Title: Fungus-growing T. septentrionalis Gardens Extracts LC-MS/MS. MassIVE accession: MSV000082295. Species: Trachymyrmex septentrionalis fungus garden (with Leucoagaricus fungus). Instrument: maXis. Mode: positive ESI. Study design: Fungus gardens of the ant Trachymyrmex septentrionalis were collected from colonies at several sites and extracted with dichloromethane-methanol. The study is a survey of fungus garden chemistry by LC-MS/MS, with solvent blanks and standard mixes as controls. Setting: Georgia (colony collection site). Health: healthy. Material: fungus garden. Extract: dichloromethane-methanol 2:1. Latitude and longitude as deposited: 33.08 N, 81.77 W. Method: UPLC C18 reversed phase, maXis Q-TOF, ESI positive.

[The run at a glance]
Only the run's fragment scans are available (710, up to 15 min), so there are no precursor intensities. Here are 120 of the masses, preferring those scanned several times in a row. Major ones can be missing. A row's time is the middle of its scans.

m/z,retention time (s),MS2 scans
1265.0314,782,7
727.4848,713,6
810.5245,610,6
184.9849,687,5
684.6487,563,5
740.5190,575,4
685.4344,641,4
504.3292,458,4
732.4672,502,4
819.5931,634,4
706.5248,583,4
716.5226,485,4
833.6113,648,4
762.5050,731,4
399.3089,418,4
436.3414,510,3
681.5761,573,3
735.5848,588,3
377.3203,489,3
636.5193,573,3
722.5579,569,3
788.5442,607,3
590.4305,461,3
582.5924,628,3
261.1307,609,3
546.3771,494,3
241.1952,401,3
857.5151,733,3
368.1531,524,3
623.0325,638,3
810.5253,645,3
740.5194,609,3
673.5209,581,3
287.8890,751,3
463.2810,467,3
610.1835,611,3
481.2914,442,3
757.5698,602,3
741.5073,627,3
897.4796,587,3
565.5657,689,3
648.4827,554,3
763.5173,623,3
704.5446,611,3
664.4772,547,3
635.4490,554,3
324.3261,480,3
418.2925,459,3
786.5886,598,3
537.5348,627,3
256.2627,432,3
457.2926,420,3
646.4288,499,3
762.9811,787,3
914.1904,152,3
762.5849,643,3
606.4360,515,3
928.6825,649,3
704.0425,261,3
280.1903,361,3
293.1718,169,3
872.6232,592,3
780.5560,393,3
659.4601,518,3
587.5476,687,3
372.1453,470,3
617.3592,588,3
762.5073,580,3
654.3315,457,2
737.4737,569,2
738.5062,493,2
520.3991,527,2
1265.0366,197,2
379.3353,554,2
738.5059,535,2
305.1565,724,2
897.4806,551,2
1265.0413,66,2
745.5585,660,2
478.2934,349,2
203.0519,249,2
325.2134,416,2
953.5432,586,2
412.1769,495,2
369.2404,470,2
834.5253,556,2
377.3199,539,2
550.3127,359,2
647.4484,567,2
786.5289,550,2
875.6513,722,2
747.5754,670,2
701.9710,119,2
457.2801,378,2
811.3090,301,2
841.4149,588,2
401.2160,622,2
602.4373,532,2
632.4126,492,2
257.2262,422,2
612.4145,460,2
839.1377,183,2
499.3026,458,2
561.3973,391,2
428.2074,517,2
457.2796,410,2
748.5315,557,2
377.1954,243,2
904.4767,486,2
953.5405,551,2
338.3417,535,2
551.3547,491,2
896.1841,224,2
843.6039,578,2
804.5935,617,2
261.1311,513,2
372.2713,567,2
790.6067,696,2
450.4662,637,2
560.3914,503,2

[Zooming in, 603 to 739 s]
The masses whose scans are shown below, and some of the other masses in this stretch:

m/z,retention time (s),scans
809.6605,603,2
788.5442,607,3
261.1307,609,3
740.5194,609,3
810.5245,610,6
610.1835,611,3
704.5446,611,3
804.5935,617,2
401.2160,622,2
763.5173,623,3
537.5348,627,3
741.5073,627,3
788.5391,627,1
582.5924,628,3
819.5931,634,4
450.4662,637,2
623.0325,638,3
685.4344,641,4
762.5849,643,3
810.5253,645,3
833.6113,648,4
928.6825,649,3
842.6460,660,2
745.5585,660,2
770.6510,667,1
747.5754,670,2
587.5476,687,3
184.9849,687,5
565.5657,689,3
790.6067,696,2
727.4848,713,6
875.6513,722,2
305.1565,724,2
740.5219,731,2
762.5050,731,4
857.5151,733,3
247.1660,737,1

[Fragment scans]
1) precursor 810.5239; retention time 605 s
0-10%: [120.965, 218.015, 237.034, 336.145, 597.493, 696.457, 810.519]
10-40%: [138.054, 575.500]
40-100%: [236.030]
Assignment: C42H78NNaO10P+; most likely C42H78NO10P as [M+Na]+. No structure assigned. Confidence 0.85. Likely class: Glycerophospholipids.
Assigned peaks: 810.519 precursor | 236.030 C5H12NNaO6P+ | 138.054 C7H8NO2+
Chance of each structure for C42H78NO10P [M+Na]+: 42% CCCCCC=CCC=CCCCCCCCC(=O)OC(COC(=O)CCCCCCCCCCCCCCC)COP(=O)(O)OCCNC(C)C(=O)O | 4% CCCCCC=CCC=CCCCCCCCC(=O)OC(COC(=O)CCCCCCCCCCCCCCC)COP(=O)(O)OCCNCCC(=O)O (in silico) | 54% none of these

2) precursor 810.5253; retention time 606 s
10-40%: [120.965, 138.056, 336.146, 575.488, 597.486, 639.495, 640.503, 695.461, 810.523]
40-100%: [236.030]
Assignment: Tentative composition C42H78NNaO10P+. Confidence 0.69.
Assigned peaks: 810.523 precursor | 575.488 C33H67O7+ | 336.146 C17H22NO6+ | 236.030 C5H12NNaO6P+

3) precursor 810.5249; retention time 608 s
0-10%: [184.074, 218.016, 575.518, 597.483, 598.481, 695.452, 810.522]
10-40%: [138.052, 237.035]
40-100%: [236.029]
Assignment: Tentative composition C42H78NNaO10P+. Confidence 0.69. Likely class: Glycerophospholipids.
Assigned peaks: 810.522 precursor | 236.029 C5H12NNaO6P+ | 138.052 C5H9NNaO2+

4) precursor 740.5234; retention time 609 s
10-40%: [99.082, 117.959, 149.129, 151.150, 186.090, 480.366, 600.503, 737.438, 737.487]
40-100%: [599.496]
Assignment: C41H75NO8P+; most likely C41H74NO8P as [M+H]+. No structure assigned. Confidence 0.75. Likely class: Glycerophospholipids.
Assigned peaks: 99.082 C6H11O+

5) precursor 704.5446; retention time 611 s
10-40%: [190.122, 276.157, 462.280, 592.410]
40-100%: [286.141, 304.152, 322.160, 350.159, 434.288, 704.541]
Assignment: Tentative composition C42H74NO7+. A better scan would help confirm this. Confidence 0.78.
Assigned peaks: 704.541 precursor | 434.288 C25H40NO5+ | 350.159 C18H24NO6+ | 286.141 C14H22O6+• | 190.122 C12H16NO+

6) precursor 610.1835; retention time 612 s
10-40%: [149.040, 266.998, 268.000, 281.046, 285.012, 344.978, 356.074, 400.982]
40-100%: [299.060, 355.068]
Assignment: Reads as siloxane background ion. A better scan would help confirm this. Confidence 0.93.

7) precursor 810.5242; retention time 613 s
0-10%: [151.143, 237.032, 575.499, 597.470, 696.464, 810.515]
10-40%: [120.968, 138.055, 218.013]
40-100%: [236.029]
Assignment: Tentative composition C42H78NNaO10P+. Confidence 0.75.
Assigned peaks: 236.029 C5H12NNaO6P+ | 138.055 C7H8NO2+ | 120.968 C2H2O4P+

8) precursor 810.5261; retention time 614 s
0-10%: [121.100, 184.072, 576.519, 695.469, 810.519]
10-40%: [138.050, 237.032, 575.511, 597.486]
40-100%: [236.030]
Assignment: C42H78NNaO10P+; most likely C42H78NO10P as [M+Na]+. No structure assigned. Confidence 0.87. Likely class: Glycerophospholipids.
Assigned peaks: 810.519 precursor | 576.519 C33H70NO6+ | 236.030 C5H12NNaO6P+
Chance of each structure for C42H78NO10P [M+Na]+: 46% CCCCCC=CCC=CCCCCCCCC(=O)OC(COC(=O)CCCCCCCCCCCCCCC)COP(=O)(O)OCCNC(C)C(=O)O | 54% none of these

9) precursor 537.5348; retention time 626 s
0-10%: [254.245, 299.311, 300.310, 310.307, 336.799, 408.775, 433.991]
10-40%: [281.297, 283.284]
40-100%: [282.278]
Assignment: C34H69N2O2+; most likely C34H68N2O2 as [M+H]+. No structure assigned. A better scan would help confirm this. Confidence 0.93.
Assigned peaks: 282.278 C18H36NO+ | 281.297 C18H37N2+
Chance of each structure for C34H68N2O2 [M+H]+: 45% N-[2-(hexadecanoylamino)ethyl]hexadecanamide, CCCCCCCCCCCCCCCC(=O)NCCNC(=O)CCCCCCCCCCCCCCC | 55% none of these

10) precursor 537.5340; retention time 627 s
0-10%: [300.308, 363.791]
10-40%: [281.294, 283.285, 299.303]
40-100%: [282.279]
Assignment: C34H69N2O2+; most likely C34H68N2O2 as [M+H]+. No structure assigned. A better scan would help confirm this. Confidence 0.93.
Assigned peaks: 282.279 C18H36NO+ | 281.294 C18H37N2+
Chance of each structure for C34H68N2O2 [M+H]+: 45% N-[2-(hexadecanoylamino)ethyl]hexadecanamide, CCCCCCCCCCCCCCCC(=O)NCCNC(=O)CCCCCCCCCCCCCCC | 55% none of these

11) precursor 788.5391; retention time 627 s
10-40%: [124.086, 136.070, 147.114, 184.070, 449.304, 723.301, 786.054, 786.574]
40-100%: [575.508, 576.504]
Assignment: A weak lead: PS 36:2, C42H78NO10P, [M+H]+. Confidence 0.58.
Assigned peaks: 449.304 C23H46O6P+

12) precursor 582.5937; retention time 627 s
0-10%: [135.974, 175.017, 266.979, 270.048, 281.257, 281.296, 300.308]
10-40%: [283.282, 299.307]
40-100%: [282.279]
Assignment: Tentatively N-[2-(hexadecanoylamino)ethyl]octadecanamide, CCCCCCCCCCCCCCCCCC(=O)NCCNC(=O)CCCCCCCCCCCCCCC or a related isomer (C36H72N2O2, [M+NH4]+). A better scan would help confirm this. Confidence 0.67.
Assigned peaks: 299.307 C18H39N2O+ | 282.279 C18H36NO+ | 281.296 C18H37N2+ | 281.257 C17H33N2O+

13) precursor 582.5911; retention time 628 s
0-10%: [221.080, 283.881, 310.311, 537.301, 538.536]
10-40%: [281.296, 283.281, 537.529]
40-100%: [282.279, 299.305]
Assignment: Tentatively N-[2-(hexadecanoylamino)ethyl]octadecanamide, CCCCCCCCCCCCCCCCCC(=O)NCCNC(=O)CCCCCCCCCCCCCCC or a related isomer (C36H72N2O2, [M+NH4]+). Confidence 0.69.
Assigned peaks: 310.311 C20H40NO+ | 299.305 C18H39N2O+ | 282.279 C18H36NO+ | 281.296 C18H37N2+

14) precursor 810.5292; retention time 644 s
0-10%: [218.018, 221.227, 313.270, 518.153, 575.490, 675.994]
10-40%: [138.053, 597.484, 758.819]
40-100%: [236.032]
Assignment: Tentative composition C42H78NNaO10P+. A better scan would help confirm this. Confidence 0.69.
Assigned peaks: 221.227 C16H29+ | 218.018 C5H10NNaO5P+ | 138.053 C5H9NNaO2+
Chance of each structure for C42H78NO10P [M+Na]+: 27% CCCCCC=CCC=CCCCCCCCC(=O)OC(COC(=O)CCCCCCCCCCCCCCC)COP(=O)(O)OCCNC(C)C(=O)O | 3% CCCCCC=CCC=CCCCCCCCC(=O)OC(COC(=O)CCCCCCCCCCCCCCC)COP(=O)(O)OCCNCCC(=O)O (in silico) | 70% none of these

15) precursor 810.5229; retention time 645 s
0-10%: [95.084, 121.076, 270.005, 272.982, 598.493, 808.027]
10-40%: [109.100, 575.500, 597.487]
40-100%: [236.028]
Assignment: C42H78NNaO10P+; most likely C42H78NO10P as [M+Na]+. No structure assigned. A better scan would help confirm this. Confidence 0.79.
Assigned peaks: 236.028 C5H12NNaO6P+ | 109.100 C8H13+

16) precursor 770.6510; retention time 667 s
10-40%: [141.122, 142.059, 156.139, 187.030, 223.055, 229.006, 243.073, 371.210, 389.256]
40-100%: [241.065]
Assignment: Tentative composition C45H88NO8+.

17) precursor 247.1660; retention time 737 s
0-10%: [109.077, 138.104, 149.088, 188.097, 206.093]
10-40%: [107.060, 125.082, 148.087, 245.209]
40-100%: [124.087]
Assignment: Ion formula C12H19N6+; adduct and structure open. Confidence 0.98.
Assigned peaks: 148.087 C8H10N3+ | 138.104 C7H12N3+ | 125.082 C5H9N4+ | 124.087 C6H10N3+ | 109.077 C6H9N2+ | 107.060 C6H7N2+

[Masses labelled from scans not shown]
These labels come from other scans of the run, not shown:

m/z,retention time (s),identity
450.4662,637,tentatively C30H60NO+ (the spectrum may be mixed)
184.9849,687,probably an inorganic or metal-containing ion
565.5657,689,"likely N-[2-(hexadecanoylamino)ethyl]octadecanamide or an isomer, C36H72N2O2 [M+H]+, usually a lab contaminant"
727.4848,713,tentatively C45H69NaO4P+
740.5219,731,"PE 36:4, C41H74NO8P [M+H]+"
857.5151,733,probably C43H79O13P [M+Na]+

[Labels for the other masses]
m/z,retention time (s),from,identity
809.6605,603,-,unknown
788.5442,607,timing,probably [M+H]+ of the molecule that gives 810.5245 (C42H78NO10P)
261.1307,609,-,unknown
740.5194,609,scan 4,probably C41H74NO8P [M+H]+
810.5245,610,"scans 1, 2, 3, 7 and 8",probably C42H78NO10P [M+Na]+
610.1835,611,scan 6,probably a siloxane background ion
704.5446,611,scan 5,tentatively C42H74NO7+
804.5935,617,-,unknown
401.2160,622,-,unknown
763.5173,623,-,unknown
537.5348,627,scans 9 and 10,probably C34H68N2O2 [M+H]+
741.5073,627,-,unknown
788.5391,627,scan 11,"tentatively PS 36:2, C42H78NO10P [M+H]+"
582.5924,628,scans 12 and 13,"tentatively N-[2-(hexadecanoylamino)ethyl]octadecanamide or an isomer, C36H72N2O2 [M+NH4]+, usually a lab contaminant"
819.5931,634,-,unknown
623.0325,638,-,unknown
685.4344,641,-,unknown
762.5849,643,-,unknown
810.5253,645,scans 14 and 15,probably C42H78NO10P [M+Na]+
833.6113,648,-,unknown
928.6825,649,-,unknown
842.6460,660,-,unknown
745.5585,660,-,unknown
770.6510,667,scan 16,tentatively C45H88NO8+
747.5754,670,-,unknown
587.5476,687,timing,"probably [M+Na]+ of the molecule that gives 565.5657 (likely N-[2-(hexadecanoylamino)ethyl]octadecanamide or an isomer), usually a lab contaminant"
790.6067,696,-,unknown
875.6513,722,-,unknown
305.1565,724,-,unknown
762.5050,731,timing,probably [M+Na]+ of the molecule that gives 740.5219 (PE 36:4)
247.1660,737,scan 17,C12H19N6+

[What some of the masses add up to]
- At 610 s, 2 masses probably come from one molecule, C42H78NO10P: 810.5245 [M+Na]+ and 788.5442 [M+H]+.
- At 689 s, 2 masses probably come from one molecule, likely N-[2-(hexadecanoylamino)ethyl]octadecanamide or an isomer (C36H72N2O2), usually a lab contaminant: 565.5657 [M+H]+ and 587.5476 [M+Na]+.
- At 731 s, 2 masses probably come from one molecule, PE 36:4 (C41H74NO8P): 740.5219 [M+H]+ and 762.5050 [M+Na]+.